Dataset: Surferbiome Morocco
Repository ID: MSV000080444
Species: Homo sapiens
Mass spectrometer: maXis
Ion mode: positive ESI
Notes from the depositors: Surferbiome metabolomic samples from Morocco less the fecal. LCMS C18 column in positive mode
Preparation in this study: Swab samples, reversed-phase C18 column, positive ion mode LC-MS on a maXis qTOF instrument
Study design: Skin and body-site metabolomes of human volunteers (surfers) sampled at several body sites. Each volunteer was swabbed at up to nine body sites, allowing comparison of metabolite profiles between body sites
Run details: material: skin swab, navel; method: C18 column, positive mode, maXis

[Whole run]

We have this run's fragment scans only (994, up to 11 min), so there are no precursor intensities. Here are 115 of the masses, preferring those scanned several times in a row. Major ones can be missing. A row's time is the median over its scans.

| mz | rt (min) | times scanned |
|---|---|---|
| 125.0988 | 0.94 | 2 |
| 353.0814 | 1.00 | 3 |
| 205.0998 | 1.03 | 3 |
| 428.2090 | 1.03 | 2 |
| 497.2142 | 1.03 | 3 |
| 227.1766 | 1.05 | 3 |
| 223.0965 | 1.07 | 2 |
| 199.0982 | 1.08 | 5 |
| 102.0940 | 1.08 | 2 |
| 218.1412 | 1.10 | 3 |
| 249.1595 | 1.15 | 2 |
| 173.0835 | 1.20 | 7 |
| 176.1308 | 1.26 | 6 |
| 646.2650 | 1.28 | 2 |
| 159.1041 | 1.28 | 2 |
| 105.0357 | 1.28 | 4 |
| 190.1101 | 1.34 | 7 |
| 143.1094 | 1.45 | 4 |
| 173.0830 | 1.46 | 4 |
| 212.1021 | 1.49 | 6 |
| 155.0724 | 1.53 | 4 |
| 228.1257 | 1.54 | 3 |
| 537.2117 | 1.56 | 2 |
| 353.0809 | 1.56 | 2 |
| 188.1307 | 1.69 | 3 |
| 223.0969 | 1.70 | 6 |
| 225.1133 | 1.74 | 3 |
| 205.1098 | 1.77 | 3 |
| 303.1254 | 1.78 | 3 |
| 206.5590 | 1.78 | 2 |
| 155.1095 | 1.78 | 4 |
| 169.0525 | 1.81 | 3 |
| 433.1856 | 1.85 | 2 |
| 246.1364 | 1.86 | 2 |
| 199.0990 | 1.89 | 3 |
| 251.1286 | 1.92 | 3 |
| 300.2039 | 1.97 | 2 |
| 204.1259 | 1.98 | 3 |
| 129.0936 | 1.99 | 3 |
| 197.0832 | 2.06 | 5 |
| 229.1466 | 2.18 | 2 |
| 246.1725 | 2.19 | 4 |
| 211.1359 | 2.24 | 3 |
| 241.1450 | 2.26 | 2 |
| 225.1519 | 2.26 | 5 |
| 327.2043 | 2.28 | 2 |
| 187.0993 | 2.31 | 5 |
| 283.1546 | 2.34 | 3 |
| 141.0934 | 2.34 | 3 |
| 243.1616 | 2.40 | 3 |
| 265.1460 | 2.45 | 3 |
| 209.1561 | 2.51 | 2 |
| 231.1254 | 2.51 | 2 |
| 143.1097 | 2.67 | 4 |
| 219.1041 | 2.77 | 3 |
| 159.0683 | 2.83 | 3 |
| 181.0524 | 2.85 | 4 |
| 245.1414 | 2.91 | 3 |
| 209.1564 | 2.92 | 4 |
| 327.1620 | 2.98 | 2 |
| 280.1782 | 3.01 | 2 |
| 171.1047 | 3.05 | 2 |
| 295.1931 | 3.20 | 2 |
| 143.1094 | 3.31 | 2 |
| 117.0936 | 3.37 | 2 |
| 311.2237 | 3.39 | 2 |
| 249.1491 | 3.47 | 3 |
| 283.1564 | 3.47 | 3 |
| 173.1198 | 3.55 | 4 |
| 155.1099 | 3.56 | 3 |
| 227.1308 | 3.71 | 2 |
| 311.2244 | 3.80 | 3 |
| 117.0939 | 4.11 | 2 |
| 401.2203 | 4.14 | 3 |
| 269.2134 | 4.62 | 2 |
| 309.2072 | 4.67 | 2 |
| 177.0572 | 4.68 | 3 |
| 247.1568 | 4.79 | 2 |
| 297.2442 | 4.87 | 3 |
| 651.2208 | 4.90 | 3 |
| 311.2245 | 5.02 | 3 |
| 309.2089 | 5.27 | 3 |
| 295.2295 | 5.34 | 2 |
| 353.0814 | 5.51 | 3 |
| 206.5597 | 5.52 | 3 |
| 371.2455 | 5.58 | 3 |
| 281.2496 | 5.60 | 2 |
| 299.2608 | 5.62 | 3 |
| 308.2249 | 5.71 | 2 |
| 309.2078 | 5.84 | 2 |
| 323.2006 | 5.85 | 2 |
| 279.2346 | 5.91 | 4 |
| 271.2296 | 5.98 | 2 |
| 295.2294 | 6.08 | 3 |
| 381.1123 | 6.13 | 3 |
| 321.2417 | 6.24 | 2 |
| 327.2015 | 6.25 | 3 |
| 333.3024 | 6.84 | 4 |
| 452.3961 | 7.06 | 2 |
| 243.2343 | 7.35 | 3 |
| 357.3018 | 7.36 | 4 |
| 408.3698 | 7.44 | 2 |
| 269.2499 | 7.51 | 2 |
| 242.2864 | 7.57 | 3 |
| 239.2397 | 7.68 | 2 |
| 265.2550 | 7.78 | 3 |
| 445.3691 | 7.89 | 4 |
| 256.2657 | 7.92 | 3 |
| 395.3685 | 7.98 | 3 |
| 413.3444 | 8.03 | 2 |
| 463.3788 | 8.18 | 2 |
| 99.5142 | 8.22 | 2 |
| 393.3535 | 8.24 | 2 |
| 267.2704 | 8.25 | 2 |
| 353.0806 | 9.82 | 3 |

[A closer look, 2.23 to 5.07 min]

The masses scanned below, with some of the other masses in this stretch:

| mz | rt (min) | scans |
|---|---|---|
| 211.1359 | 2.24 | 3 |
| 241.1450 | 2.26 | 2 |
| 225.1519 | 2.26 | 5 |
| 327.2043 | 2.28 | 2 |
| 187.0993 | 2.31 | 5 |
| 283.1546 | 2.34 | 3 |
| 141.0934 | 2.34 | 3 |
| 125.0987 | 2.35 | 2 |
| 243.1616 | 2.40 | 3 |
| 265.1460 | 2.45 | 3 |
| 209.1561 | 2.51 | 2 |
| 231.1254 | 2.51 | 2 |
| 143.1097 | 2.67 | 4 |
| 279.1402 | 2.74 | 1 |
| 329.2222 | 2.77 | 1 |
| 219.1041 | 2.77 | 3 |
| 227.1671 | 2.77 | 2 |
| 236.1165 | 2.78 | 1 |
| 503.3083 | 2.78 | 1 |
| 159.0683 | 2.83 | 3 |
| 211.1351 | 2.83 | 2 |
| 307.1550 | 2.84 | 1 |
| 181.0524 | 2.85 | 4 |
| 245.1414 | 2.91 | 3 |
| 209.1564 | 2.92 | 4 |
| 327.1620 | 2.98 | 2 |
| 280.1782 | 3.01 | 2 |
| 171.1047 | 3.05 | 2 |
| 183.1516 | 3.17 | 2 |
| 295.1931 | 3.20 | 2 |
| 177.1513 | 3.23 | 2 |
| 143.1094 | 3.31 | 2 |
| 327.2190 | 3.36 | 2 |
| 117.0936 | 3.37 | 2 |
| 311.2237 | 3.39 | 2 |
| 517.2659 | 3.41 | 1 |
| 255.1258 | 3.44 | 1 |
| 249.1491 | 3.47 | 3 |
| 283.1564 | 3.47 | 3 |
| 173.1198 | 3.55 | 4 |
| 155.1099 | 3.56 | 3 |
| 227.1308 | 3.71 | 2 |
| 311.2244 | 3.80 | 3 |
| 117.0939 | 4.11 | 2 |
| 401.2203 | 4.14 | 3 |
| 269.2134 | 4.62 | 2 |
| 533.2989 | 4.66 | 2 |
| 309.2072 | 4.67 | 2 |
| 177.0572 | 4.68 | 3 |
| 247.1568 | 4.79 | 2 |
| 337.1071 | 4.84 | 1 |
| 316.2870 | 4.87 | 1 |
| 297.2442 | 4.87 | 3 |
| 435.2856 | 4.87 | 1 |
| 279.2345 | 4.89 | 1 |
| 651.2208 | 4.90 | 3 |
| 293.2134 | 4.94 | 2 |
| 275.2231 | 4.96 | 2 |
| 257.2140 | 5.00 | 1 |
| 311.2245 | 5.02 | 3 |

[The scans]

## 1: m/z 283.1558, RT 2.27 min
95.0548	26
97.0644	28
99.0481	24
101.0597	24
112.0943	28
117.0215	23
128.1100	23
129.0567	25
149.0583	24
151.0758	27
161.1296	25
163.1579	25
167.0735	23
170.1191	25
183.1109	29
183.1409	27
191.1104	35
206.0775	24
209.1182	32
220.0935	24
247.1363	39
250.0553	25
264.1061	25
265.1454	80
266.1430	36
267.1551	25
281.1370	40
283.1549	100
Ion formula probably C15H23O5+.

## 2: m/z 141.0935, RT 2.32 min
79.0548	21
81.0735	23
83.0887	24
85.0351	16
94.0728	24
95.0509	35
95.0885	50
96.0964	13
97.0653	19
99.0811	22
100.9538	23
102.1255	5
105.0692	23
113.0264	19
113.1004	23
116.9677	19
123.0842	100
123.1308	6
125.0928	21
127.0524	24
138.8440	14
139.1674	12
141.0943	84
Losses from the precursor: H2O to 123.0842, CH2O2 to 95.0885, C2H6O to 95.0509.

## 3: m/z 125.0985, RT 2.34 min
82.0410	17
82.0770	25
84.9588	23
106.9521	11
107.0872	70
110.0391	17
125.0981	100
Losses from the precursor: H2O to 107.0872. Fragments with one fitting formula: 107.0872 C8H11+.

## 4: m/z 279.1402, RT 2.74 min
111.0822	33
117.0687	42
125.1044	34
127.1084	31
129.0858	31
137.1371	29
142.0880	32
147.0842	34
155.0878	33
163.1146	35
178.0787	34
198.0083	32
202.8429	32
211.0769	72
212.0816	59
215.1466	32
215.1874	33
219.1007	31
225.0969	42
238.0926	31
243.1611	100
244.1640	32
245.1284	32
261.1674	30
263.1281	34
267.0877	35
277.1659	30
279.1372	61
Ion formula probably C19H19O2+. A better scan would help confirm this. Much of the strong signal is not assigned to this ion.

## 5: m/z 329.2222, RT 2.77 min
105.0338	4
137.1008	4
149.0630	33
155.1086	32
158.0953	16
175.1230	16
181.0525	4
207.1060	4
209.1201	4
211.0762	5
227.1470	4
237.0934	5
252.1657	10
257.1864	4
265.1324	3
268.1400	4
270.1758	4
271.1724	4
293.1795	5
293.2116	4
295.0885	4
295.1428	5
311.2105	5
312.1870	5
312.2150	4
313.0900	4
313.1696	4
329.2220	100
Ion formula probably C15H29N4O4+. A better scan would help confirm this.

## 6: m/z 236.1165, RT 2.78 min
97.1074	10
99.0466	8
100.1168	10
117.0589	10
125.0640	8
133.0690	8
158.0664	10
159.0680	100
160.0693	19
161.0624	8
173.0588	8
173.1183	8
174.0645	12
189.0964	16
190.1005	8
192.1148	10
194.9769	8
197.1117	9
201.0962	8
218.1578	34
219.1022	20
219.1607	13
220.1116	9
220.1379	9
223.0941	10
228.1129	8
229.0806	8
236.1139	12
Ion formula probably C9H18NO6+. The call may need more than this one scan.

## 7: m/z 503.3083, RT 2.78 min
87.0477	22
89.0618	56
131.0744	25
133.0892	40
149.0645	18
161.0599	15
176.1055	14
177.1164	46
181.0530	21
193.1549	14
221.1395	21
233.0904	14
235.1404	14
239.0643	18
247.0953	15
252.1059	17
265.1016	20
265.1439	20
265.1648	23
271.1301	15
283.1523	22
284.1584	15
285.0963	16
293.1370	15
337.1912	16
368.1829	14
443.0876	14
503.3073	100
Ion formula C22H47O12+; adduct and structure open. A better scan would help confirm this. Much of the strong signal is not assigned to this ion.

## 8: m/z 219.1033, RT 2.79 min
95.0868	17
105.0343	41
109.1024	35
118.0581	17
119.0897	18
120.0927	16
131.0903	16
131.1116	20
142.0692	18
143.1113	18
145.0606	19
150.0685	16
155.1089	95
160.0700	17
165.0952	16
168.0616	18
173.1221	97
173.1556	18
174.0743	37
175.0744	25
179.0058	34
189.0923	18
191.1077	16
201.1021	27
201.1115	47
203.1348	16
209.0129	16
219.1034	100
Ion formula C13H15O3+; adduct and structure open. A better scan would help confirm this. Much of the strong signal is not assigned to this ion.

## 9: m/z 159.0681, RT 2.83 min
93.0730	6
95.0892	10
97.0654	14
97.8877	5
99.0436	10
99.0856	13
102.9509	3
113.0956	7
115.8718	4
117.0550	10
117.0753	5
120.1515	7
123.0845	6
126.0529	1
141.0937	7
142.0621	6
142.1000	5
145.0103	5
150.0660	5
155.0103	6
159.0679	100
Not annotated.

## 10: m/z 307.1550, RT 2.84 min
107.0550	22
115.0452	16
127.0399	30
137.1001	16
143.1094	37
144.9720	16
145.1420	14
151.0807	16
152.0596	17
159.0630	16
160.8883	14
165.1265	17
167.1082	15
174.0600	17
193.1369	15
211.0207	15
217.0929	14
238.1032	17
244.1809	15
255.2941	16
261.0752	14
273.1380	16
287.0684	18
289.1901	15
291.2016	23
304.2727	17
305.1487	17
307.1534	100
Ion formula probably C15H24NaO5+. This ion alone may not settle the call. Much of the strong signal is not assigned to this ion.

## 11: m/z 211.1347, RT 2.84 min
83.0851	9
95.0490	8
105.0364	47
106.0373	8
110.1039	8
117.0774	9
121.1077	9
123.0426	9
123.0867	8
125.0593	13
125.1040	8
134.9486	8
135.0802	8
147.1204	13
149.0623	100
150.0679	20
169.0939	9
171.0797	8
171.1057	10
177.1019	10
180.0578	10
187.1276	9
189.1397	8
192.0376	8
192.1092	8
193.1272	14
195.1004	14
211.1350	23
Ion formula C12H19O3+; adduct and structure open.

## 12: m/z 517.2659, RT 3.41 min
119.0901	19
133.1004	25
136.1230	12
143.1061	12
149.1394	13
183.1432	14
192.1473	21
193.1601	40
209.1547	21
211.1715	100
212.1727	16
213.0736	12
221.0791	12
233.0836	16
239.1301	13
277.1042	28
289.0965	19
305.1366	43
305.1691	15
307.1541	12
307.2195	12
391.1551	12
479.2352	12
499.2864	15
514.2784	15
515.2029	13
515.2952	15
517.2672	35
Losses from the precursor: C12H20O10 to 193.1601. Fragments with one fitting formula: 149.1394 C5H17N4O+.

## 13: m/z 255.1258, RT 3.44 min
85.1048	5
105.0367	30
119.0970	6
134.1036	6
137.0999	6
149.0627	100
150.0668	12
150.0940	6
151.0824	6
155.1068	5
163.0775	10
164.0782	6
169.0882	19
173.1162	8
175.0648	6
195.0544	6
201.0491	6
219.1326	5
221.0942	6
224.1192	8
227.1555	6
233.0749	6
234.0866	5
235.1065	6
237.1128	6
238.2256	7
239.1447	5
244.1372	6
C13H19O5+; most likely C13H18O5 as [M+H]+. No structure assigned. A better scan would help confirm this. (p = 0.71).
Chance of each structure for C13H18O5 [M+H]+:
  2-[2-(2-hydroxyethoxy)ethoxy]ethyl benzoate, O=C(OCCOCCOCCO)c1ccccc1 (14%)
  other (86%)
Peaks:
  149.0627: C9H9O2+ loss of C4H10O3
  155.1068: C9H15O2+ loss of C4H4O3
  163.0775: C10H11O2+ loss of C3H8O3
  169.0882: C9H13O3+ loss of C4H6O2
  237.1128: C13H17O4+ loss of H2O

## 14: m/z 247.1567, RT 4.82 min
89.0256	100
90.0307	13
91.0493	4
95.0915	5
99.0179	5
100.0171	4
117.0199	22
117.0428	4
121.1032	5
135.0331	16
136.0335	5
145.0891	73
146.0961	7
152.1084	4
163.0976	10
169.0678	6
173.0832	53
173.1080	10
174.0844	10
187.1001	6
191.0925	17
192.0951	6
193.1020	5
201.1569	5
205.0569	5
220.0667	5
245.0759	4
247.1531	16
Likely dibutyl (s)-malate, CCCCOC(=O)CC(O)C(=O)OCCCC (C12H22O5, [M+H]+). (p = 0.71).
Chance of each structure for C12H22O5 [M+H]+:
  dibutyl (s)-malate, CCCCOC(=O)CC(O)C(=O)OCCCC (71%)
  other (29%)
Peaks:
  89.0256: C3H5O3+ loss of C9H18O2
  117.0199: C4H5O4+ loss of C8H18O
  121.1032: C9H13+
  163.0976: C7H15O4+ loss of C5H8O
  173.0832: C8H13O4+ loss of C4H10O
  187.1001: C9H15O4+ loss of C3H8O
  191.0925: C8H15O5+ loss of C4H8

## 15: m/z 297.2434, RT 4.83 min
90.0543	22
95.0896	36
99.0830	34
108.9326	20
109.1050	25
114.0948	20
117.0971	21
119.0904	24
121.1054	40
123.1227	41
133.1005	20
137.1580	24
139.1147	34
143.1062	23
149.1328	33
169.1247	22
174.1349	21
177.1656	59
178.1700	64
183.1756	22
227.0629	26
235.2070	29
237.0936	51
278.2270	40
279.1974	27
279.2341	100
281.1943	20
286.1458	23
Ion formula probably C18H33O3+. Much of the strong signal is not assigned to this ion.

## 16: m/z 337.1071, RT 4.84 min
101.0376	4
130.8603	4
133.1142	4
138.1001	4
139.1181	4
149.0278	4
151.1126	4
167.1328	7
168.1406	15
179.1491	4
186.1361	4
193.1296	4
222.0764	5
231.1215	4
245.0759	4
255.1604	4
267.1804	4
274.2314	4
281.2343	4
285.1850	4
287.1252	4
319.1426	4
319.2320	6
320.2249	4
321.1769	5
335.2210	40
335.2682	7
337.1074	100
Ion formula probably C18H18NaO5+. This ion alone may not settle the call.

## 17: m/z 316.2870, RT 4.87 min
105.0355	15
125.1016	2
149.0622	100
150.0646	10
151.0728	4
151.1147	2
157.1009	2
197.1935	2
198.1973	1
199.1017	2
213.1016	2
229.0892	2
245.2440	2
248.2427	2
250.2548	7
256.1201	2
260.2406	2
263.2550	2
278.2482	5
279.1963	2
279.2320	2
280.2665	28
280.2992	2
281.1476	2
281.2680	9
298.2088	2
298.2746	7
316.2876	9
C18H38NO3+; most likely C18H37NO3 as [M+H]+. No structure assigned. Much of the strong signal is not assigned to this ion.

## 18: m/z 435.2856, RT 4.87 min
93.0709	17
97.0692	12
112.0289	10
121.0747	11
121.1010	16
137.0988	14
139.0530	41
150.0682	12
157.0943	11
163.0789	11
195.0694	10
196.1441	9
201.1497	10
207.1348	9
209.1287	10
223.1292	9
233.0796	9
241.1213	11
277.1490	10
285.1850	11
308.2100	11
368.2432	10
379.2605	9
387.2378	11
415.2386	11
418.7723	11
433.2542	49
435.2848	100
Fragments with one fitting formula: 137.0988 C9H13O+, 93.0709 C7H9+.

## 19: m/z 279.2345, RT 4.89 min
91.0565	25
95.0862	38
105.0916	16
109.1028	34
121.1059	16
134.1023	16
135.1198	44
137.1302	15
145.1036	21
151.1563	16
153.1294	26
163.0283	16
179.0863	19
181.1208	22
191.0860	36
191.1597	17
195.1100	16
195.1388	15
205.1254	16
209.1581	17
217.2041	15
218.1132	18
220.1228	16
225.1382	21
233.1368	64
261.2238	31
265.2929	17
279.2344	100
Ion formula probably C18H31O2+.

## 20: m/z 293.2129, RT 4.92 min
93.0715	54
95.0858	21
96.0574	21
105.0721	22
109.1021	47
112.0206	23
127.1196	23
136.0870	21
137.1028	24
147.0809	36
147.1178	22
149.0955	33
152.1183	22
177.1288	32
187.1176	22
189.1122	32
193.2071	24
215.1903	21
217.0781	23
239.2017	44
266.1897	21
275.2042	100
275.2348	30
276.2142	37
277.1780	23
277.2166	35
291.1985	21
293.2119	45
Ion formula probably C18H29O3+.

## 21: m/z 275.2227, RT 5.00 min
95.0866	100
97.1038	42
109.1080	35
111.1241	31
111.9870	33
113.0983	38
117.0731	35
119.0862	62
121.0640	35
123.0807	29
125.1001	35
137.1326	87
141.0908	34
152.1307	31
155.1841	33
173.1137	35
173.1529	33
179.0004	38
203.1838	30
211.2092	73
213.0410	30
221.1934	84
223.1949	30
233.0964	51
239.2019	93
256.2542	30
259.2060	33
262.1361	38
Ion formula probably C15H31O4+.

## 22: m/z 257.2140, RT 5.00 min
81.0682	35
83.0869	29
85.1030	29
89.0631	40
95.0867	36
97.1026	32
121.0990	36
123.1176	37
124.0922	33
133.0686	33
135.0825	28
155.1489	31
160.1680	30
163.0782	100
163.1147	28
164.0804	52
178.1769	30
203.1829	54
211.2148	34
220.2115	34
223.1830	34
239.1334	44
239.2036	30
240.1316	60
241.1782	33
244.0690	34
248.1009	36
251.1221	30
Ion formula probably C15H29O3+. A better scan would help confirm this. Much of the strong signal is not assigned to this ion.

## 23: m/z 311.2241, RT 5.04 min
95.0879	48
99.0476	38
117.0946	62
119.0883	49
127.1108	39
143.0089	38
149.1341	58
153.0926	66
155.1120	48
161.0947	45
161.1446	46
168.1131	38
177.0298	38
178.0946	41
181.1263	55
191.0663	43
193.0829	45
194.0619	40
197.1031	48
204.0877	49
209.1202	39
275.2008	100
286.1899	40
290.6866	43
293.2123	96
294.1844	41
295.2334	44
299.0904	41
Ion formula probably C18H31O4+. Much of the strong signal is not assigned to this ion.

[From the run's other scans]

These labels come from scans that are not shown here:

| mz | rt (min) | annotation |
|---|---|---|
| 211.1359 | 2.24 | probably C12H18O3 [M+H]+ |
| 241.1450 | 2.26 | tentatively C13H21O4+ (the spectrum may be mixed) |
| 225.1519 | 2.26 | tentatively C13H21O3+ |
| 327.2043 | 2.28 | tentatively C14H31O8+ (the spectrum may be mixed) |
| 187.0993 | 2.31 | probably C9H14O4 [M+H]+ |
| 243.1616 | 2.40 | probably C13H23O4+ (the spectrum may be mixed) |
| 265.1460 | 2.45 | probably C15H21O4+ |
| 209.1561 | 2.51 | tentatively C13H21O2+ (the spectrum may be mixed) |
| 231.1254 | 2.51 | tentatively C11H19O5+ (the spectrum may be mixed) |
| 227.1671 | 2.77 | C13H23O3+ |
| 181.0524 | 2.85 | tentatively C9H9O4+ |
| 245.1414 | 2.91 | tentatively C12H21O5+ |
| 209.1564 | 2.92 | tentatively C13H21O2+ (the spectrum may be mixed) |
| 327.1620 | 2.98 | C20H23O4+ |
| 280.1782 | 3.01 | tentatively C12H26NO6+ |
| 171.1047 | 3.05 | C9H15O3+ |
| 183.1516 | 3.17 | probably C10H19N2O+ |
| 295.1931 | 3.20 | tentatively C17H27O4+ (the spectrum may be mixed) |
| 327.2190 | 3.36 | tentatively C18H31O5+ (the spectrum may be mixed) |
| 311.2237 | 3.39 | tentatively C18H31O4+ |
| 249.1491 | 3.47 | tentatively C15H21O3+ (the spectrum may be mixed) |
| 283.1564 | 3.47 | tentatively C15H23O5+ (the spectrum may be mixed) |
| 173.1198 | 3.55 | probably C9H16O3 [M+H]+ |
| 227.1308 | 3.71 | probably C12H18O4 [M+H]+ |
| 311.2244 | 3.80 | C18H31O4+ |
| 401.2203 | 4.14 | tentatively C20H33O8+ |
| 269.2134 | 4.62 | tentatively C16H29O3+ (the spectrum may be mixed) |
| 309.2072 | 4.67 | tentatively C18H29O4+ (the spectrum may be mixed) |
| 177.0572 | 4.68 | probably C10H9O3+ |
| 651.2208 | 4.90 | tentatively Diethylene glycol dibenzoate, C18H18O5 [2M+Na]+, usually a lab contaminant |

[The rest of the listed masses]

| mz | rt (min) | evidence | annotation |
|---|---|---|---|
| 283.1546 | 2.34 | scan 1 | tentatively C15H23O5+ |
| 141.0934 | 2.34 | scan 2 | unassigned |
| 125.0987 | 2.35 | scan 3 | unassigned |
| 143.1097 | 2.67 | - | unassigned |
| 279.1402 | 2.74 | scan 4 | tentatively C19H19O2+ (the spectrum may be mixed) |
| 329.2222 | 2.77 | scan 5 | tentatively C15H29N4O4+ |
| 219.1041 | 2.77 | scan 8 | probably C13H15O3+ (the spectrum may be mixed) |
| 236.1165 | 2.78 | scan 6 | tentatively C9H18NO6+ |
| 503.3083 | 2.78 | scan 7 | probably C22H47O12+ (the spectrum may be mixed) |
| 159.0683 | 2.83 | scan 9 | unassigned |
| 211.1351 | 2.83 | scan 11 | probably C12H19O3+ |
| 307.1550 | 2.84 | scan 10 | tentatively C15H24NaO5+ (the spectrum may be mixed) |
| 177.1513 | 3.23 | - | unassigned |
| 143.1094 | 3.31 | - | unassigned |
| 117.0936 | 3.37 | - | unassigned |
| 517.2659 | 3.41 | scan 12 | unassigned |
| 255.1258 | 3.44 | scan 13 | probably C13H18O5 [M+H]+ |
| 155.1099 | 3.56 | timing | probably [M+H-H2O]+ of the molecule that gives 173.1198 (C9H16O3) |
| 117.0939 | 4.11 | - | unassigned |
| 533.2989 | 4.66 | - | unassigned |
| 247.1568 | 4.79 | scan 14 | likely dibutyl (s)-malate, C12H22O5 [M+H]+, usually a lab contaminant |
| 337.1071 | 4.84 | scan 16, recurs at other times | tentatively C18H18NaO5+ (perhaps background, or a peak's tail) |
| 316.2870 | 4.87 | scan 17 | probably C18H37NO3 [M+H]+ (the spectrum may be mixed) |
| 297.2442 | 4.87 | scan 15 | tentatively C18H33O3+ (the spectrum may be mixed) |
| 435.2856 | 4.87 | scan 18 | unassigned |
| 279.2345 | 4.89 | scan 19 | tentatively C18H31O2+ |
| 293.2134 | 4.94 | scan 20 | tentatively C18H29O3+ |
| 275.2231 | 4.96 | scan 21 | tentatively C15H31O4+ |
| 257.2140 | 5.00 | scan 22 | tentatively C15H29O3+ (the spectrum may be mixed) |
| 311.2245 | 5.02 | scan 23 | tentatively C18H31O4+ (the spectrum may be mixed) |

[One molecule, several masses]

- At 3.55 min, 2 masses probably come from one molecule, C9H16O3: 173.1198 [M+H]+ and 155.1099 [M+H-H2O]+.